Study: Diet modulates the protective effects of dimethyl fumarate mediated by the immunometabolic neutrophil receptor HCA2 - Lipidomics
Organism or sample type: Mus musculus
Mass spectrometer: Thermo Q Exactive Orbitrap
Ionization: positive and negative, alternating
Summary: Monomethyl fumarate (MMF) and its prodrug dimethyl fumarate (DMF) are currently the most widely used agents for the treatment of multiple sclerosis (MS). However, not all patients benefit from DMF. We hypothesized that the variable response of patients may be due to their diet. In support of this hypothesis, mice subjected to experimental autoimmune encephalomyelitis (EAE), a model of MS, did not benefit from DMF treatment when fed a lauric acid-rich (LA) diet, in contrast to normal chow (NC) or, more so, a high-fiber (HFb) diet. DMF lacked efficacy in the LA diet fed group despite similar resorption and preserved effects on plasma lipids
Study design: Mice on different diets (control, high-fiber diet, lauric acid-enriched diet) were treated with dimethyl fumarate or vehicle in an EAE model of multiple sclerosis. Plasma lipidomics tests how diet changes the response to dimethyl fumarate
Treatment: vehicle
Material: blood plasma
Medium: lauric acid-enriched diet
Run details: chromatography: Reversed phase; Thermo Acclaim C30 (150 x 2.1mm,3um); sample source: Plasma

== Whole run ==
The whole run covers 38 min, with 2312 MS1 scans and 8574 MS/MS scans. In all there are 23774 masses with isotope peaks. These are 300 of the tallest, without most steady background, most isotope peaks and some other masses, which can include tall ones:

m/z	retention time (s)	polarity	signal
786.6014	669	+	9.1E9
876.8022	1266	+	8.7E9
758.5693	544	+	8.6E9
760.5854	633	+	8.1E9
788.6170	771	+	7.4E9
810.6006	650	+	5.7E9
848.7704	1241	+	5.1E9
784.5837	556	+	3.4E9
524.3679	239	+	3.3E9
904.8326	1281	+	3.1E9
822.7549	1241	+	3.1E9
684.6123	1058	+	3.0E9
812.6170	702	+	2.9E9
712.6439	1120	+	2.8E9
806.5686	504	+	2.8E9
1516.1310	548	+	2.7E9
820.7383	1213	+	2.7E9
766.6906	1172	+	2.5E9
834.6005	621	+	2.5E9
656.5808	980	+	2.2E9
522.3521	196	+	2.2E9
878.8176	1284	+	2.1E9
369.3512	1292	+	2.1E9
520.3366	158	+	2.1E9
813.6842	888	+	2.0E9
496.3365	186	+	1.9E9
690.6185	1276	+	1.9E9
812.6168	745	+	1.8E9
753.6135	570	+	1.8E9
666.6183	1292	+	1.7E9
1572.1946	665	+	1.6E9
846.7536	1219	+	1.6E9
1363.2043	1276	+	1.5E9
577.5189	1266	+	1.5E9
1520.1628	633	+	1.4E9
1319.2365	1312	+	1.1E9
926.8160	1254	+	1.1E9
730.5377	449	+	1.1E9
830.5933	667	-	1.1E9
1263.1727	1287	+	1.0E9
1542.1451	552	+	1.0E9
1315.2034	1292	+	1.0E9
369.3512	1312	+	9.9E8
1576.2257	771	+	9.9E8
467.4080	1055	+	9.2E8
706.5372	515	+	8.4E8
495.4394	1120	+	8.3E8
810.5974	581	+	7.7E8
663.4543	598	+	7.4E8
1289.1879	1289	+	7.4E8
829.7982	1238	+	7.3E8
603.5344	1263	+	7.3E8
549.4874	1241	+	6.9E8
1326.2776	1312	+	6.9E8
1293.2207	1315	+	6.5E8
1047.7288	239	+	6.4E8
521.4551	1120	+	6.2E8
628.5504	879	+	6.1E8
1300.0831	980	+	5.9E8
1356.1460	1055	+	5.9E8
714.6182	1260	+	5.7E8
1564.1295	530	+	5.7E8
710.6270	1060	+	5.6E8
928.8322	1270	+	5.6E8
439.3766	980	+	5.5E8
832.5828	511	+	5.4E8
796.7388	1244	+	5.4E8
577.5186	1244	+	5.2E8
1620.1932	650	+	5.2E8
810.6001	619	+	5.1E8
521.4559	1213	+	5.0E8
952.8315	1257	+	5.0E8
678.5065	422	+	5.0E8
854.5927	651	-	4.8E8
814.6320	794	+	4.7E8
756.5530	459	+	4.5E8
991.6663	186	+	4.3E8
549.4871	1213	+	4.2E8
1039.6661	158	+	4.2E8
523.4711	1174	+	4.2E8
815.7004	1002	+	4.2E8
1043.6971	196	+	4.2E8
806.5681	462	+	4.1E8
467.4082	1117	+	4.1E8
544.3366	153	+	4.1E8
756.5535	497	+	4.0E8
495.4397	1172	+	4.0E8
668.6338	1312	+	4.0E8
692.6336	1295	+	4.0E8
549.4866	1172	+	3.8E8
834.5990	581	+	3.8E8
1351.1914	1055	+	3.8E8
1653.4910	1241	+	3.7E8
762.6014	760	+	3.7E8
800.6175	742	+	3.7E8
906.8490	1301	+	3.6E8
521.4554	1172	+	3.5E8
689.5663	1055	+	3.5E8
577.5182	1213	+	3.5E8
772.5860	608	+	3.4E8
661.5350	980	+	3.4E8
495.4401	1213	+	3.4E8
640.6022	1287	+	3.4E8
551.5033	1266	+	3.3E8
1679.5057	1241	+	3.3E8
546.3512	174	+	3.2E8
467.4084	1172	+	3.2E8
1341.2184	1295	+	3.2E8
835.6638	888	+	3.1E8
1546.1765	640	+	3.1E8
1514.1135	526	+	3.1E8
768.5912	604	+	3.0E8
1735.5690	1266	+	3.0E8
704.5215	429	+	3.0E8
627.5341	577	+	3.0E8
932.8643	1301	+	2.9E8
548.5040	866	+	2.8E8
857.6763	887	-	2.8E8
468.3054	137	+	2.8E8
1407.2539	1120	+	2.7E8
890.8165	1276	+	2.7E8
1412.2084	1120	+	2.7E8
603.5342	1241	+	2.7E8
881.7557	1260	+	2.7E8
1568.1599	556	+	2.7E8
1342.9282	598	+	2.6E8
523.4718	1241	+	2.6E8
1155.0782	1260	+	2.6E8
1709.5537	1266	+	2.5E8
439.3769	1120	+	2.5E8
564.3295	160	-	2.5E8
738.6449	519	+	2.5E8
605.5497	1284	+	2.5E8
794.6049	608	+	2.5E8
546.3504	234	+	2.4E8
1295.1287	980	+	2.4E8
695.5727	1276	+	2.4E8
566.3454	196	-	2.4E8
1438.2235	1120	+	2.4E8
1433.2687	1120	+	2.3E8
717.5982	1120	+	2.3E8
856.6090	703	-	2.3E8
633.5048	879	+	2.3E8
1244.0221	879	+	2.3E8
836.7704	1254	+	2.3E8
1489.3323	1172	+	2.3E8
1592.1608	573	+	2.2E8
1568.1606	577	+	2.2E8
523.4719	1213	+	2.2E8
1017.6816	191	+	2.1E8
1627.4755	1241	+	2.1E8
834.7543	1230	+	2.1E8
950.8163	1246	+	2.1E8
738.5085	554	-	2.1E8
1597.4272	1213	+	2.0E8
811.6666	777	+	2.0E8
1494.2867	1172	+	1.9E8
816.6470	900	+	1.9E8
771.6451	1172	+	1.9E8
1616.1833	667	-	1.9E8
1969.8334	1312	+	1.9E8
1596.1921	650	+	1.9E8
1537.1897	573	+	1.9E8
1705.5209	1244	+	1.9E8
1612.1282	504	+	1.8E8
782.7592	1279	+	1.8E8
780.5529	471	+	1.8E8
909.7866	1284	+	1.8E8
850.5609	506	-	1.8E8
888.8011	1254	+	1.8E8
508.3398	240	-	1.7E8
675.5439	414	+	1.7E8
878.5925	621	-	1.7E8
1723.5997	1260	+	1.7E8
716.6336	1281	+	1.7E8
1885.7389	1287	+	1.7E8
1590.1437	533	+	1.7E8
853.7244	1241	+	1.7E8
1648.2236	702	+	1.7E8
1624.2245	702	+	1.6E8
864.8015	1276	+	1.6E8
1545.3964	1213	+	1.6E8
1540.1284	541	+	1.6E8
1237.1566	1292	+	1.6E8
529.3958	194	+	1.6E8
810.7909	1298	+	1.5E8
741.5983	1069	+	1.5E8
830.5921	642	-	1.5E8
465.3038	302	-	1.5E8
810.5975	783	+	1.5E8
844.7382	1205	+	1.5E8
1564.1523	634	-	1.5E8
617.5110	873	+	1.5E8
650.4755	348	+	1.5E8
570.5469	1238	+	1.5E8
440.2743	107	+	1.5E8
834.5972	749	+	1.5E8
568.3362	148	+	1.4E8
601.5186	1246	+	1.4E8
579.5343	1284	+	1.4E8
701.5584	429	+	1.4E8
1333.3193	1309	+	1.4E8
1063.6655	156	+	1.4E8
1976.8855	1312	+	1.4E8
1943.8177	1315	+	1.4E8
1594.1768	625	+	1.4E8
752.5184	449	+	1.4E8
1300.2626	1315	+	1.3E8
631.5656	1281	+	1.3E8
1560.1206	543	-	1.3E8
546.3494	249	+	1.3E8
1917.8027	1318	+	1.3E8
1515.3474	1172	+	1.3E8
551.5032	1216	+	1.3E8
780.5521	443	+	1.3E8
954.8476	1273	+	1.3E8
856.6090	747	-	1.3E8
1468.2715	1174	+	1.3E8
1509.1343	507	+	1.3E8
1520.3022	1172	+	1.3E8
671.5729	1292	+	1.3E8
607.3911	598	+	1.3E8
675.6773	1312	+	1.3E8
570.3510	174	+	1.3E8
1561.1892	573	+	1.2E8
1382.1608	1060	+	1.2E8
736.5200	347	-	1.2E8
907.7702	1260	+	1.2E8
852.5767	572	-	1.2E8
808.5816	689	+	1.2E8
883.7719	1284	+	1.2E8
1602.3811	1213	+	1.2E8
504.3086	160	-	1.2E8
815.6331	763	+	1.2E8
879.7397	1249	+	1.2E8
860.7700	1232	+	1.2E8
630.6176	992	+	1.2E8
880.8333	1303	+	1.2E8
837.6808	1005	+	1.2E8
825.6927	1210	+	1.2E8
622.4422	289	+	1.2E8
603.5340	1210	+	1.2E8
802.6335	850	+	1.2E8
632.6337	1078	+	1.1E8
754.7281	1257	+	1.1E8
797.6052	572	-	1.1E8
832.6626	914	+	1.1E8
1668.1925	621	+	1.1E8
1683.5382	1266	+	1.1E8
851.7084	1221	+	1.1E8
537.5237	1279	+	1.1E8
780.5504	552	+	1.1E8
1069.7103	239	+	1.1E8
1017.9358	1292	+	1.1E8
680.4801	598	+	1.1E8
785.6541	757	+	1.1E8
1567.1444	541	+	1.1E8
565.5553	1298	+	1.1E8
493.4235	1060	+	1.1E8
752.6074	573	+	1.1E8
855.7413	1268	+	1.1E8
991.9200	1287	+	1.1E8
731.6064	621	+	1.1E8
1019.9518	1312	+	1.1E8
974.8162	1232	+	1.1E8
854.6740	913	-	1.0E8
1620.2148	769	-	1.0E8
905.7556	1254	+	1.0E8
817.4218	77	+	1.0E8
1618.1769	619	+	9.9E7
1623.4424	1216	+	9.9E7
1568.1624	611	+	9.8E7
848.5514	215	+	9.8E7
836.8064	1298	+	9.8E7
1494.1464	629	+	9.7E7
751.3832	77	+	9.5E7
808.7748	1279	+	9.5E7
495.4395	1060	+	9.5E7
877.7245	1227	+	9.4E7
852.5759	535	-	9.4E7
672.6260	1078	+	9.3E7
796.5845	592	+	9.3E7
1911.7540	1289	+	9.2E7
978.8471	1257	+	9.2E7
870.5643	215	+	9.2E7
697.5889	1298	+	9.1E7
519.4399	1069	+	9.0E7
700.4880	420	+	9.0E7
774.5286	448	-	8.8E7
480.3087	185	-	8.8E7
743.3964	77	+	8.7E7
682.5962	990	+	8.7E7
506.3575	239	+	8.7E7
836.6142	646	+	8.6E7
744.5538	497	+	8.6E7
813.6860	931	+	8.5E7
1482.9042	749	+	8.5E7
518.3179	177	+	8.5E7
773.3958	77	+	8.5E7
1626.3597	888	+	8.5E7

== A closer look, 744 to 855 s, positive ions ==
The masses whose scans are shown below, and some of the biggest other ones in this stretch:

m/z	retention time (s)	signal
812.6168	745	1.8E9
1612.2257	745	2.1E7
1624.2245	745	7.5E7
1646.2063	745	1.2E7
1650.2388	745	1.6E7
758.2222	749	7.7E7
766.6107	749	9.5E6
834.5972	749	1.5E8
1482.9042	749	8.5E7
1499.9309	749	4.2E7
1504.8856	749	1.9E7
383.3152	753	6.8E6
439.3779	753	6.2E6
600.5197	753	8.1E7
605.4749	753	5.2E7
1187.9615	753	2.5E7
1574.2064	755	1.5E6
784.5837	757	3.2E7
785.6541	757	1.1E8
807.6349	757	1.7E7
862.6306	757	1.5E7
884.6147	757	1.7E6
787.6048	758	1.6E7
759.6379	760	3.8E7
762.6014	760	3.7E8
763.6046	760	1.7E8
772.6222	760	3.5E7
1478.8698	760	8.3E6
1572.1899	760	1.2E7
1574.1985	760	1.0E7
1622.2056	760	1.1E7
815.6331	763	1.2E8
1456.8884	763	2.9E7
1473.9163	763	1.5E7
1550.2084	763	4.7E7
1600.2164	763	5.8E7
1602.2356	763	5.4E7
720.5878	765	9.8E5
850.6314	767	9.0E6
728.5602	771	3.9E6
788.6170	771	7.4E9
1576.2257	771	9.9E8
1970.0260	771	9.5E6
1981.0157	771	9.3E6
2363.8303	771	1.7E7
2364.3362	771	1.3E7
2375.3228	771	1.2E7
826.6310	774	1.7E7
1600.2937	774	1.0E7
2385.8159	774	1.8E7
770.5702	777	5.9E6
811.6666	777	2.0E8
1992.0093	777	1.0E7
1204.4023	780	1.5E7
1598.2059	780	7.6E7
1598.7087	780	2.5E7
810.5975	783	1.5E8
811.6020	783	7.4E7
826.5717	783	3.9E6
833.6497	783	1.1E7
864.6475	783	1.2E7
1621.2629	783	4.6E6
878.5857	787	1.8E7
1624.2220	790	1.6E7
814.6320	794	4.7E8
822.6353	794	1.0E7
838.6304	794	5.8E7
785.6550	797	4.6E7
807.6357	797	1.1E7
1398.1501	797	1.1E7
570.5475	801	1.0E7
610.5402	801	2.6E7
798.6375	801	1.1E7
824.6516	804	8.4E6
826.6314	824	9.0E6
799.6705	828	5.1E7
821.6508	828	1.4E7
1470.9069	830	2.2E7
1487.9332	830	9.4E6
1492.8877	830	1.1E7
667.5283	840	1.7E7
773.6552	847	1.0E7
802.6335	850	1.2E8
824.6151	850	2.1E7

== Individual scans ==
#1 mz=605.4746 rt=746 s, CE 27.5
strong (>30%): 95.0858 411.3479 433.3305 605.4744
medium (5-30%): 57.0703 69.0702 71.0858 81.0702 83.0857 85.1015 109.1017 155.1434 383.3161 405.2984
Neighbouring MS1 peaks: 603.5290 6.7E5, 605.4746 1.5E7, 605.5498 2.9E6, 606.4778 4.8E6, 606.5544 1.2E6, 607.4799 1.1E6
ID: Likely formula C35H66O6 ([M+Na]+, ion C35H66NaO6+). Likely class: Glycerolipids.
Fragment ions:
  57.0703: C4H9+
  69.0702: C5H9+
  71.0858: C5H11+
  81.0702: C6H9+
  83.0857: C6H11+
  85.1015: C6H13+
  95.0858: C7H11+
  109.1017: C8H13+
  155.1434: C10H19O+
  405.2984: C23H42NaO4+
  433.3305: C25H46NaO4+
  605.4744: C35H66NaO6+ precursor

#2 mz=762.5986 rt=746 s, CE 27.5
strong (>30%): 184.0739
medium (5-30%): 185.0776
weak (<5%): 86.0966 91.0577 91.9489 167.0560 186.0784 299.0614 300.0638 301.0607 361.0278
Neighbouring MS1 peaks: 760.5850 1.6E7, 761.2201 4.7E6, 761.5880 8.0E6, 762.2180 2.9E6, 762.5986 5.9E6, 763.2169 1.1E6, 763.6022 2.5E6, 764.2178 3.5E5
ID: Level 3: PC 34:0 | C42H84NO8P | [M+H]+.
Fragment ions:
  184.0739: C5H15NO4P+

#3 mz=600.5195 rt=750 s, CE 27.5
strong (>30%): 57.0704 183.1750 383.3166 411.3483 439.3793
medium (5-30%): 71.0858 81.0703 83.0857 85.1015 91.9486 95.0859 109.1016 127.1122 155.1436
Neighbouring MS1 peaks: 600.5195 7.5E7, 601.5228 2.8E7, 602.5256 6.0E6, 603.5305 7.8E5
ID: Elutes with scan 1, and together they fit one molecule, C35H66O6, as [M+Na]+ there and [M+NH4]+ here. triacylglycerol; TG 32:0; C35H66O6; [M+NH4]+.
Fragment ions:
  57.0704: C4H9+
  71.0858: C5H11+
  81.0703: C6H9+
  83.0857: C6H11+
  85.1015: C6H13+
  95.0859: C7H11+
  109.1016: C8H13+
  127.1122: C8H15O+
  155.1436: C10H19O+
  183.1750: C12H23O+
  383.3166: C23H43O4+
  411.3483: C25H47O4+
  439.3793: C27H51O4+

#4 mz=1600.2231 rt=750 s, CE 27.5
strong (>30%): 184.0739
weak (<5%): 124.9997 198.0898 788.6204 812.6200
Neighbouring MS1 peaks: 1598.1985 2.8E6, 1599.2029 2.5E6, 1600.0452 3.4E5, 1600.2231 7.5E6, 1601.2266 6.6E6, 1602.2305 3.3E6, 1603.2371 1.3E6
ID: Tentative composition C90H173N2O16P2+.
Fragment ions:
  184.0739: C5H15NO4P+

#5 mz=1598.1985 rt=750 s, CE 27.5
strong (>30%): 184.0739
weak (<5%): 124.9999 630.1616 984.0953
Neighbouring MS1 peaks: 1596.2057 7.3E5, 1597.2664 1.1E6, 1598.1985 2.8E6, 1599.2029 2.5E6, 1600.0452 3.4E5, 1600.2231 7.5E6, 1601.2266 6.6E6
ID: Likely the lipid PC 36:1 (C44H86NO8P, [2M+Na]+). Another ion of the same compound would help confirm this.

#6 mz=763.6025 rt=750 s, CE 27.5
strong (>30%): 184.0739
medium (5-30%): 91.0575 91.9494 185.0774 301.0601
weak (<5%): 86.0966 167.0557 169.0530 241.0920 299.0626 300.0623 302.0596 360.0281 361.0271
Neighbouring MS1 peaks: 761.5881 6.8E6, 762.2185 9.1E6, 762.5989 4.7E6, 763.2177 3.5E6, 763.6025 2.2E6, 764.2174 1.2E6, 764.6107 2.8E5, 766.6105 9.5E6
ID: Likely the lipid PC 34:0 (C42H84NO8P, [M+H]+). What was isolated is the M+1 isotope of that ion. The spectrum may be mixed.

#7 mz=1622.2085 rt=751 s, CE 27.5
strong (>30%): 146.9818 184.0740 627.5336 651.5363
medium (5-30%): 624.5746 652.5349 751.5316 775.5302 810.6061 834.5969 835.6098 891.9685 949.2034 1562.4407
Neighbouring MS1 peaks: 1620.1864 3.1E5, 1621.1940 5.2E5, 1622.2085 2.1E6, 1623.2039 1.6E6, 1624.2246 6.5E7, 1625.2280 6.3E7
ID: The ion is C90H172N2NaO16P2+. Another ion of the same compound would help confirm this. Much of the strong signal is not assigned to this ion.

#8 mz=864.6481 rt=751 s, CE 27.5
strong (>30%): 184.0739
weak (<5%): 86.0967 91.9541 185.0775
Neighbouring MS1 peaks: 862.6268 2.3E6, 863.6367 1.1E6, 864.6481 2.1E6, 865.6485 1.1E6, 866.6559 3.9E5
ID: phosphatidylcholine; PC 42:5; C50H90NO8P; [M+H]+.
Fragment ions:
  184.0739: C5H15NO4P+

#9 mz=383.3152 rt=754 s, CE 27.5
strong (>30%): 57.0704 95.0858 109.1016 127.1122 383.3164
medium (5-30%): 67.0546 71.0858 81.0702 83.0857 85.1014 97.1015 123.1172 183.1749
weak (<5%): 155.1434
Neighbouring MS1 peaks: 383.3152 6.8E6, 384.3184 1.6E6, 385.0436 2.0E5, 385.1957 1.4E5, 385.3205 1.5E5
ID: Appears at about the same time as scan 3, which has this ion among its fragments, so it may be a piece formed before the scan. Going by this scan only: The ion is C23H43O4+. Likely class: Glycerolipids.
Fragment ions:
  57.0704: C4H9+
  67.0546: C5H7+
  71.0858: C5H11+
  81.0702: C6H9+
  83.0857: C6H11+
  85.1014: C6H13+
  95.0858: C7H11+
  97.1015: C7H13+
  109.1016: C8H13+
  123.1172: C9H15+
  127.1122: C8H15O+
  183.1749: C12H23O+
  383.3164: C23H43O4+ precursor

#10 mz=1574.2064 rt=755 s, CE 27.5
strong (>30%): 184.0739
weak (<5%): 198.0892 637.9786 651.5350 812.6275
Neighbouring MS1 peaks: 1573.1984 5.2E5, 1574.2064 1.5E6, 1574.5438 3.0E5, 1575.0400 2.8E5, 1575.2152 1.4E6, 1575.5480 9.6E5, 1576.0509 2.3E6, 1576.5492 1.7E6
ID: Likely the lipid PC 35:0 (C43H86NO8P, [2M+Na]+). Another ion of the same compound would help confirm this.

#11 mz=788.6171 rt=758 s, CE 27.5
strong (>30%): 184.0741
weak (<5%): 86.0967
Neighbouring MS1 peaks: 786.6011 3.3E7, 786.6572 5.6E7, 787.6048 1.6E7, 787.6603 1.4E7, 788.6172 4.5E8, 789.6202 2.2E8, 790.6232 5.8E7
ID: Likely formula C44H86NO8P ([M+H]+, ion C44H87NO8P+). Likely class: Glycerophospholipids.
Fragment ions:
  86.0967: C5H12N+
  184.0741: C5H15NO4P+

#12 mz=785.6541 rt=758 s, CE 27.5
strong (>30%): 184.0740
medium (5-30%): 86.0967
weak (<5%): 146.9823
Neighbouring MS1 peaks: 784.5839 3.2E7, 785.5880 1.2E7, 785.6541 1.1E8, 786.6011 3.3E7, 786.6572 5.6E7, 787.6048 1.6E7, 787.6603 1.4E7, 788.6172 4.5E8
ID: [M+H]+ of SM 40:2;O2, C45H89N2O6P.
Fragment ions:
  86.0967: C5H12N+
  184.0740: C5H15NO4P+

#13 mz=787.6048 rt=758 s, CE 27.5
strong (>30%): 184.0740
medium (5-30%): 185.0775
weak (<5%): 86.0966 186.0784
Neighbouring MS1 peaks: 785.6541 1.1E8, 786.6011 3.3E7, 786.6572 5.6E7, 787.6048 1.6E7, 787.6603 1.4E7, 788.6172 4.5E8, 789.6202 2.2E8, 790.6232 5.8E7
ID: The ion is C44H85NO8P+. Likely class: Glycerophospholipids. What was isolated is the M+1 isotope of that ion.

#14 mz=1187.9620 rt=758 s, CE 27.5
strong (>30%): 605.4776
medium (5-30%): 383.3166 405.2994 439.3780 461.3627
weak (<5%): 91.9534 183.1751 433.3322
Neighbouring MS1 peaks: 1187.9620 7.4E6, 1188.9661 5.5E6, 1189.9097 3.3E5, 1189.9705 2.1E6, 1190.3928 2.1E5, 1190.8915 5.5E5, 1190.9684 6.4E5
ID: Elutes with scan 3, and together they fit one molecule, C35H66O6, as [M+NH4]+ there and [2M+Na]+ here. So this ion is probably C70H132NaO12+.

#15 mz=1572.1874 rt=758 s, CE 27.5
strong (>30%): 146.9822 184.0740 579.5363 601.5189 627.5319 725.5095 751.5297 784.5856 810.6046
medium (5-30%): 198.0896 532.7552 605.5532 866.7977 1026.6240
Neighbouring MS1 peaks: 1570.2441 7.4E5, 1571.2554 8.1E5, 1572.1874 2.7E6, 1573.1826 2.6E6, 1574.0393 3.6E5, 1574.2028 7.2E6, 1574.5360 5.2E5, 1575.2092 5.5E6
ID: Tentative composition C88H169N2O16P2+. Another ion of the same compound would help confirm this. Much of the strong signal is not assigned to this ion.

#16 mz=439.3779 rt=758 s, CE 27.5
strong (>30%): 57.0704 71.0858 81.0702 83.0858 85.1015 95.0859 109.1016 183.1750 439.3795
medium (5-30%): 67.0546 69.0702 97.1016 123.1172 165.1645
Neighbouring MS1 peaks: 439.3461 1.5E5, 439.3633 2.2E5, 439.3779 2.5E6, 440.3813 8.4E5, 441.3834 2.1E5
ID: Likely formula C27H52O5 ([M+H-H2O]+, ion C27H51O4+). Likely class: Glycerolipids.
Fragment ions:
  57.0704: C4H9+
  67.0546: C5H7+
  69.0702: C5H9+
  71.0858: C5H11+
  81.0702: C6H9+
  83.0858: C6H11+
  85.1015: C6H13+
  95.0859: C7H11+
  97.1016: C7H13+
  109.1016: C8H13+
  123.1172: C9H15+
  165.1645: C12H21+
  183.1750: C12H23O+
  439.3795: C27H51O4+ precursor

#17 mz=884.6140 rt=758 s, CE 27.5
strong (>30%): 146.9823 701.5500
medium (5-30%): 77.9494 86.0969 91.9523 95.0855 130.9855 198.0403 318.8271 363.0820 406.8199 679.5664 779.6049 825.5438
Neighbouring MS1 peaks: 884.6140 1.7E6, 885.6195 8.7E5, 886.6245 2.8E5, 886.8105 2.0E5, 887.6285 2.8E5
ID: Likely formula C50H88NO8P ([M+Na]+, ion C50H88NNaO8P+). Likely class: Glycerophospholipids. This scan alone may not settle the call.
Fragment ions:
  86.0969: C5H12N+
  95.0855: C7H11+
  146.9823: C2H5NaO4P+
  198.0403: C8H8NO5+
  825.5438: C47H79NaO8P+ (loss of C3H9N)

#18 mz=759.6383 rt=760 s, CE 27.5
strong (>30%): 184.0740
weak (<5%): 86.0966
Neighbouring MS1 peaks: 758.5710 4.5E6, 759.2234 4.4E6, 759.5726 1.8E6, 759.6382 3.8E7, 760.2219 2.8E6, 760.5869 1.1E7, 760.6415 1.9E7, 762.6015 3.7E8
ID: [M+H]+ of SM 38:1;O2, C43H87N2O6P (rule-based lipid annotation).
Fragment ions:
  184.0740: C5H15NO4P+

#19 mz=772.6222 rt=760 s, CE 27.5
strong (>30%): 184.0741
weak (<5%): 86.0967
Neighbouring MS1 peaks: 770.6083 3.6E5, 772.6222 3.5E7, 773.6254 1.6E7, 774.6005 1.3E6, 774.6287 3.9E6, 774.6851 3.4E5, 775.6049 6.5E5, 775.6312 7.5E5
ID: [M+H]+ of PC O-36:2, C44H86NO7P.
Fragment ions:
  184.0741: C5H15NO4P+

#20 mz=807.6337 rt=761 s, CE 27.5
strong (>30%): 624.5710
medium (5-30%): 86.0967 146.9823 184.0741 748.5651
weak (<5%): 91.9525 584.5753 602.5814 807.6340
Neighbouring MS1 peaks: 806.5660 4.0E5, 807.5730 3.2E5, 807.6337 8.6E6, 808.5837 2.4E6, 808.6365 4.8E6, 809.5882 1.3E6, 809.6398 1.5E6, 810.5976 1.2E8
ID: Comes out with scan 12, and the two masses fit one molecule, C45H89N2O6P, as [M+H]+ there and [M+Na]+ here. [M+Na]+ of SM 40:2;O2, C45H89N2O6P.
Fragment ions:
  86.0967: C5H12N+
  146.9823: C2H5NaO4P+
  748.5651: C42H80NNaO6P+ (loss of C3H9N)
  807.6340: C45H89N2NaO6P+ precursor

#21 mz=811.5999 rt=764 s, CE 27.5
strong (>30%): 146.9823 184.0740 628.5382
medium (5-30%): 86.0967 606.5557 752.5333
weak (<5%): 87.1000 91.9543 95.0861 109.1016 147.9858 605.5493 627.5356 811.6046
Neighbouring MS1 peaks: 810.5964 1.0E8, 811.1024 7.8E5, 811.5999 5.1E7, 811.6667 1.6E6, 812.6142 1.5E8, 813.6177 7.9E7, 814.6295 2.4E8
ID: Tentative composition C44H86NNaO8P+. What was isolated is the M+1 isotope of that ion.

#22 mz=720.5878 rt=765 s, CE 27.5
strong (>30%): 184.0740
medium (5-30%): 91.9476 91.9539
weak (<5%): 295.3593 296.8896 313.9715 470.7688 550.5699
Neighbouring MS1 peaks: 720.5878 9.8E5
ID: [M+H]+ of PC O-32:0, C40H82NO7P (rule-based lipid annotation). Only the total of carbons and double bonds is known.
Fragment ions:
  184.0740: C5H15NO4P+

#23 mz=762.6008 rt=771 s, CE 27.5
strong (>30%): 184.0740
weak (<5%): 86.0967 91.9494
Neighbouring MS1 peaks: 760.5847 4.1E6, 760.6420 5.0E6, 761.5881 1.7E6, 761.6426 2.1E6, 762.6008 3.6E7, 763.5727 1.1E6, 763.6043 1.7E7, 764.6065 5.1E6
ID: [M+H]+ of PC 34:0, C42H84NO8P.
Fragment ions:
  184.0740: C5H15NO4P+

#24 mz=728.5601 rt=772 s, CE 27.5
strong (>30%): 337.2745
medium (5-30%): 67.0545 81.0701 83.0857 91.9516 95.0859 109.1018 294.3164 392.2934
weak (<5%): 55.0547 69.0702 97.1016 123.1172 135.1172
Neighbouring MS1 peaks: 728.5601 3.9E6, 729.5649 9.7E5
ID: The ion is C41H79NO7P+. Likely class: Glycerophospholipids.
Fragment ions:
  67.0545: C5H7+
  69.0702: C5H9+
  81.0701: C6H9+
  83.0857: C6H11+
  95.0859: C7H11+
  97.1016: C7H13+
  109.1018: C8H13+
  294.3164: C20H40N+
  337.2745: C21H37O3+

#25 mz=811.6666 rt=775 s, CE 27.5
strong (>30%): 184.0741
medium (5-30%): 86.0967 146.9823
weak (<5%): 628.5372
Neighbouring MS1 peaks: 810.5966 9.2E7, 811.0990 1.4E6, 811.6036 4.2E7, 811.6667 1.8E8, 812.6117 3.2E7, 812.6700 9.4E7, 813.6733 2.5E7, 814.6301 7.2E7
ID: [M+H]+ of SM 42:3;O2, C47H91N2O6P.
Fragment ions:
  86.0967: C5H12N+
  184.0741: C5H15NO4P+

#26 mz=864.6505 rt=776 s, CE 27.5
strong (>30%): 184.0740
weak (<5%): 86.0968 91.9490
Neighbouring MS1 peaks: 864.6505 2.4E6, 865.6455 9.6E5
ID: Fragments are those of a phosphatidylcholine. Mass fits PC 42:5, C50H90NO8P, as [M+H]+.
Fragment ions:
  184.0740: C5H15NO4P+

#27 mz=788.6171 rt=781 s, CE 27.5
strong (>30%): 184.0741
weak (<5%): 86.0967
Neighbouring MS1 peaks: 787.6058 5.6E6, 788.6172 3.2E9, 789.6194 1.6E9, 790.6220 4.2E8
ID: Likely formula C44H86NO8P ([M+H]+, ion C44H87NO8P+). Likely class: Glycerophospholipids.
Fragment ions:
  86.0967: C5H12N+
  184.0741: C5H15NO4P+

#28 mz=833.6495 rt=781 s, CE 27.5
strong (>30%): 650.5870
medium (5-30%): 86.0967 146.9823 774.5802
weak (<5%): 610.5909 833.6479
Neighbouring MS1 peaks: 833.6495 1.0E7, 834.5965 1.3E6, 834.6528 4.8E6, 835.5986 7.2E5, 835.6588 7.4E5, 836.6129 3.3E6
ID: Appears at about the same time as scan 25, and the two masses fit one molecule, C47H91N2O6P, as [M+H]+ there and [M+Na]+ here. So this ion is probably C47H91N2NaO6P+.
Fragment ions:
  86.0967: C5H12N+
  146.9823: C2H5NaO4P+
  774.5802: C44H82NNaO6P+ (loss of C3H9N)
  833.6479: C47H91N2NaO6P+ precursor

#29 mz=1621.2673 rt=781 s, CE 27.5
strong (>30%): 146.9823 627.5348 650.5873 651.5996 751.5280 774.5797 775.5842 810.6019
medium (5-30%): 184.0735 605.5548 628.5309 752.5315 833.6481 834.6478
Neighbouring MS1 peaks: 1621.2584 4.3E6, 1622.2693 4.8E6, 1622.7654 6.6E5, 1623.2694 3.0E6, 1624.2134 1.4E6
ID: Tentative composition C90H180N3O16P2+. Another ion of the same compound would help confirm this. Much of the strong signal is not assigned to this ion.

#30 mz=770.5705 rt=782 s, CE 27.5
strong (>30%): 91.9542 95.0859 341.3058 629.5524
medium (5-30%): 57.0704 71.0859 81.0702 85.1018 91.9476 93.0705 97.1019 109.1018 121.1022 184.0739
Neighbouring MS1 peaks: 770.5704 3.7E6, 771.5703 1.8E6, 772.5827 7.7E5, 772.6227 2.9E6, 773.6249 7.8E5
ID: The ion is C43H81NO8P+. Likely class: Glycerophospholipids.
Fragment ions:
  57.0704: C4H9+
  71.0859: C5H11+
  81.0702: C6H9+
  85.1018: C6H13+
  93.0705: C7H9+
  95.0859: C7H11+
  97.1019: C7H13+
  109.1018: C8H13+
  121.1022: C9H13+
  184.0739: C5H15NO4P+
  341.3058: C21H41O3+
  629.5524: C41H73O4+

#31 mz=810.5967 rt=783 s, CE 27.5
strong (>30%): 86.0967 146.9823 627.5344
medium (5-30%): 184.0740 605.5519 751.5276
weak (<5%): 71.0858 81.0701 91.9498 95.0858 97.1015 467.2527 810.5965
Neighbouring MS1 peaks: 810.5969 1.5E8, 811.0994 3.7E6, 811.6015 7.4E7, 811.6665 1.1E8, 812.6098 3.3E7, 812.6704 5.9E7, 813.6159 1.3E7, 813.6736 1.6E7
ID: This mass peaks at the same time as that of scan 5, and the two masses fit one molecule, C44H86NO8P, as [2M+Na]+ there and [M+Na]+ here. [M+Na]+ of PC 36:1, C44H86NO8P. Another ion of the same compound would help confirm this.
Fragment ions:
  86.0967: C5H12N+
  146.9823: C2H5NaO4P+
  751.5276: C41H77NaO8P+ (loss of C3H9N)
  810.5965: C44H86NNaO8P+ precursor

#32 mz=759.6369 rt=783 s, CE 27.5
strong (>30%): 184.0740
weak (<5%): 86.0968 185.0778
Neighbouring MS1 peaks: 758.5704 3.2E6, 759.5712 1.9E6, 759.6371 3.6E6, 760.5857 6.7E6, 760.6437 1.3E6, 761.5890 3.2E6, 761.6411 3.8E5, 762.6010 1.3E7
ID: SM 38:1;O2, C43H87N2O6P, [M+H]+; sphingomyelin by its class-specific fragments.
Fragment ions:
  184.0740: C5H15NO4P+

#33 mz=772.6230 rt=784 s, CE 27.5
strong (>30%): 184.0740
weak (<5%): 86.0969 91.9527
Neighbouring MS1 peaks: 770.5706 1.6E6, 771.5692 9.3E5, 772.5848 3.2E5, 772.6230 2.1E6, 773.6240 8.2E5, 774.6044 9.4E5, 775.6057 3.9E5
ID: [M+H]+ of PC O-36:2, C44H86NO7P (rule-based lipid annotation).
Fragment ions:
  184.0740: C5H15NO4P+

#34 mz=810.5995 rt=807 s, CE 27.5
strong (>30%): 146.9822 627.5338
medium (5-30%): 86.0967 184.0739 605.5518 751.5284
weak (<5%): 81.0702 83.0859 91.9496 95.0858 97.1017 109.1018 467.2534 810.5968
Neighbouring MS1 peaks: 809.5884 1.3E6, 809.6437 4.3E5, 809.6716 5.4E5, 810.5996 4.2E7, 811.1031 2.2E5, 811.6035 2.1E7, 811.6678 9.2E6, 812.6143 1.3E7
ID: This mass peaks at the same time as that of scan 5, and together they fit one molecule, C44H86NO8P, as [2M+Na]+ there and [M+Na]+ here. That would make the ion C44H86NNaO8P+.
Fragment ions:
  86.0967: C5H12N+
  146.9822: C2H5NaO4P+
  751.5284: C41H77NaO8P+ (loss of C3H9N)
  810.5968: C44H86NNaO8P+ precursor

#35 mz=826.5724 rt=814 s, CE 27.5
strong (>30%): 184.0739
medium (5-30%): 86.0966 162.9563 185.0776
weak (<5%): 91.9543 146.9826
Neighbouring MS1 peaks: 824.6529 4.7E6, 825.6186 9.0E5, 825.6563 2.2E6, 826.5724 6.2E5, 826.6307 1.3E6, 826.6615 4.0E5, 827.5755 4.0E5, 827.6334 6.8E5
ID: This mass peaks at the same time as that of scan 5, and the two masses fit one molecule, C44H86NO8P, as [2M+Na]+ there and [M+K]+ here. Likely the lipid PC 36:1 (C44H86NO8P, [M+K]+). Another ion of the same compound would help confirm this. The spectrum may be mixed.
Fragment ions:
  86.0966: C5H12N+
  162.9563: C2H5KO4P+

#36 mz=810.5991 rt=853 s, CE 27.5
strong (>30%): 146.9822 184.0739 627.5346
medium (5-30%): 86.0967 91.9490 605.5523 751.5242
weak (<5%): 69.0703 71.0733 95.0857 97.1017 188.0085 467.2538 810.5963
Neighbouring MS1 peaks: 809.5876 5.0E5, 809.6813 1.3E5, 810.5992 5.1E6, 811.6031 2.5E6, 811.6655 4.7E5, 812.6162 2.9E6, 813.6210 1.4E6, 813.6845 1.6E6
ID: This mass peaks at the same time as that of scan 5, and the two masses fit one molecule, C44H86NO8P, as [2M+Na]+ there and [M+Na]+ here. From this scan alone: Likely formula C46H84NO8P ([M+H]+, ion C46H85NO8P+). Likely class: Glycerophospholipids. This scan alone may not settle the call.
Fragment ions:
  86.0967: C5H12N+
  184.0739: C5H15NO4P+
  605.5523: C39H73O4+
  627.5346: C41H71O4+
  751.5242: C43H76O8P+ (loss of C3H9N)
  810.5963: C46H85NO8P+ precursor

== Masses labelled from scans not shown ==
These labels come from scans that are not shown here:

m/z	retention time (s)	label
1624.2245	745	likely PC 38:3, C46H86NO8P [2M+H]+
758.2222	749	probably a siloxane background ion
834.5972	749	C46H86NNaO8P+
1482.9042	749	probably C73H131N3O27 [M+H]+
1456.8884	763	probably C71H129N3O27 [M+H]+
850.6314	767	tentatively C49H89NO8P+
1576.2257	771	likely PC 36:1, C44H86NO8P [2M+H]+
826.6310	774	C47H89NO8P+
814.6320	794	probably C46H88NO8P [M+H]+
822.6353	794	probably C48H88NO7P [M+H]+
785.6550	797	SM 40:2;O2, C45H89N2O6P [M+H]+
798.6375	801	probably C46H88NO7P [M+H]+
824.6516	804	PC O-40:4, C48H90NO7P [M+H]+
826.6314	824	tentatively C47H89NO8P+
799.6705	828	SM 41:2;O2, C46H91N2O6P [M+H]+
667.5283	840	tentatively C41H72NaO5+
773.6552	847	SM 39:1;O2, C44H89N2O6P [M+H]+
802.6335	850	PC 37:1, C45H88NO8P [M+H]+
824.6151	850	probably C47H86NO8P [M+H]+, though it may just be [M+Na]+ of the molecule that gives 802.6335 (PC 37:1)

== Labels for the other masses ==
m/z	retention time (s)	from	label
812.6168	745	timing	probably [M+H]+ of the molecule that gives 1624.2245 (likely PC 38:3)
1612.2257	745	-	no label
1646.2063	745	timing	probably [2M+Na]+ of the molecule that gives 1624.2245 (likely PC 38:3)
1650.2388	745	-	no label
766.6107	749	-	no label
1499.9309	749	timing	probably [M+NH4]+ of the molecule that gives 1482.9042 (C73H131N3O27)
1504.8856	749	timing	probably [M+Na]+ of the molecule that gives 1482.9042 (C73H131N3O27)
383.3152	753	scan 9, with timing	C23H43O4+, probably an in-source fragment of the molecule that gives 600.5197 (TG 32:0)
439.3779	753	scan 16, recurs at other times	probably C27H52O5 [M+H-H2O]+ (perhaps background, or a peak's tail)
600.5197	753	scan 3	TG 32:0, C35H66O6 [M+NH4]+
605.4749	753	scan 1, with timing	probably [M+Na]+ of the molecule that gives 600.5197 (TG 32:0)
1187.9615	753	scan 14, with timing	probably [2M+Na]+ of the molecule that gives 600.5197 (TG 32:0)
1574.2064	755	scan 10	likely PC 35:0, C43H86NO8P [2M+Na]+
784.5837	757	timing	probably [M+Na]+ of the molecule that gives 762.6014 (PC 34:0)
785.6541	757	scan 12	SM 40:2;O2, C45H89N2O6P [M+H]+
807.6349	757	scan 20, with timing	probably [M+Na]+ of the molecule that gives 785.6541 (SM 40:2;O2)
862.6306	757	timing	probably [M+H]+ of the molecule that gives 884.6147 (C50H88NO8P)
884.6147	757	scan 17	probably C50H88NO8P [M+Na]+
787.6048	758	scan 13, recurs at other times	perhaps an isotope peak of C44H85NO8P+ (perhaps background, or a peak's tail)
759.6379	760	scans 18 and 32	SM 38:1;O2, C43H87N2O6P [M+H]+
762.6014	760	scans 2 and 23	PC 34:0, C42H84NO8P [M+H]+
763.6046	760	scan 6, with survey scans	probably an isotope peak of 762.6014
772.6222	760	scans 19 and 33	PC O-36:2, C44H86NO7P [M+H]+
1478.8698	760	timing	probably [M+Na]+ of the molecule that gives 1456.8884 (C71H129N3O27)
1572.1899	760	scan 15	tentatively C88H169N2O16P2+ (the spectrum may be mixed)
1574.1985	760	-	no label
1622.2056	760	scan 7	probably C90H172N2NaO16P2+ (the spectrum may be mixed)
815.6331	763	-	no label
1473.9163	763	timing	probably [M+NH4]+ of the molecule that gives 1456.8884 (C71H129N3O27)
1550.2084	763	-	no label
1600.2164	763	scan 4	tentatively C90H173N2O16P2+
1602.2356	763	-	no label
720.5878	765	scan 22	PC O-32:0, C40H82NO7P [M+H]+
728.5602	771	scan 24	C41H79NO7P+
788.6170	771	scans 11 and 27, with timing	probably [M+H]+ of the molecule that gives 1576.2257 (likely PC 36:1)
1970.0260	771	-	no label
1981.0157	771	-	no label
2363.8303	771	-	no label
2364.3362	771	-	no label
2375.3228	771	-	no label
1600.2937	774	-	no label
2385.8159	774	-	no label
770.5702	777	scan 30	C43H81NO8P+
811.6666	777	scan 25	SM 42:3;O2, C47H91N2O6P [M+H]+
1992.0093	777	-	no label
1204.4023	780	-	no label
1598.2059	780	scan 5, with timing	probably [2M+Na]+ of the molecule that gives 810.5975 (likely PC 36:1)
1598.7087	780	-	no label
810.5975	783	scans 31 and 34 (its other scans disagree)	likely PC 36:1, C44H86NO8P [M+Na]+
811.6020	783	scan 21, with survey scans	probably an isotope peak of 810.5975
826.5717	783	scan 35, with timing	probably [M+K]+ of the molecule that gives 810.5975 (likely PC 36:1)
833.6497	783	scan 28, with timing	probably [M+Na]+ of the molecule that gives 811.6666 (SM 42:3;O2)
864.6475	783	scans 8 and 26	PC 42:5, C50H90NO8P [M+H]+
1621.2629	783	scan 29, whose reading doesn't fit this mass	no label
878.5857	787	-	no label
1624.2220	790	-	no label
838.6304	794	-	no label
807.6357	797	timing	probably [M+Na]+ of the molecule that gives 785.6550 (SM 40:2;O2)
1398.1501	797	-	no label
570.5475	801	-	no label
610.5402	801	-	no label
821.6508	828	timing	probably [M+Na]+ of the molecule that gives 799.6705 (SM 41:2;O2)
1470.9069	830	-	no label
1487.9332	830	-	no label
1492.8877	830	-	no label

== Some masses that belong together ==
- At 745 s, 3 masses probably come from one molecule, likely PC 38:3 (C46H86NO8P): 1624.2245 [2M+H]+, 812.6168 [M+H]+ and 1646.2063 [2M+Na]+.
- At 749 s, 3 masses probably come from one molecule, C73H131N3O27: 1482.9042 [M+H]+, 1504.8856 [M+Na]+ and 1499.9309 [M+NH4]+.
- At 753 s, 4 masses probably come from one molecule, TG 32:0 (C35H66O6): 600.5197 [M+NH4]+, 605.4749 [M+Na]+, 1187.9615 [2M+Na]+ and 383.3152 fragment.
- At 757 s, 2 masses probably come from one molecule, SM 40:2;O2 (C45H89N2O6P): 785.6541 [M+H]+ and 807.6349 [M+Na]+.
- At 757 s, 2 masses probably come from one molecule, C50H88NO8P: 884.6147 [M+Na]+ and 862.6306 [M+H]+.
- At 760 s, 2 masses probably come from one molecule, PC 34:0 (C42H84NO8P): 762.6014 [M+H]+ and 784.5837 [M+Na]+.
- At 763 s, 3 masses probably come from one molecule, C71H129N3O27: 1456.8884 [M+H]+, 1478.8698 [M+Na]+ and 1473.9163 [M+NH4]+.
- At 771 s, 2 masses probably come from one molecule, likely PC 36:1 (C44H86NO8P): 1576.2257 [2M+H]+ and 788.6170 [M+H]+.
- At 777 s, 2 masses probably come from one molecule, SM 42:3;O2 (C47H91N2O6P): 811.6666 [M+H]+ and 833.6497 [M+Na]+.
- At 783 s, 3 masses probably come from one molecule, likely PC 36:1 (C44H86NO8P): 810.5975 [M+Na]+, 826.5717 [M+K]+ and 1598.2059 [2M+Na]+.
- At 797 s, 2 masses probably come from one molecule, SM 40:2;O2 (C45H89N2O6P): 785.6550 [M+H]+ and 807.6357 [M+Na]+.
- At 828 s, 2 masses probably come from one molecule, SM 41:2;O2 (C46H91N2O6P): 799.6705 [M+H]+ and 821.6508 [M+Na]+.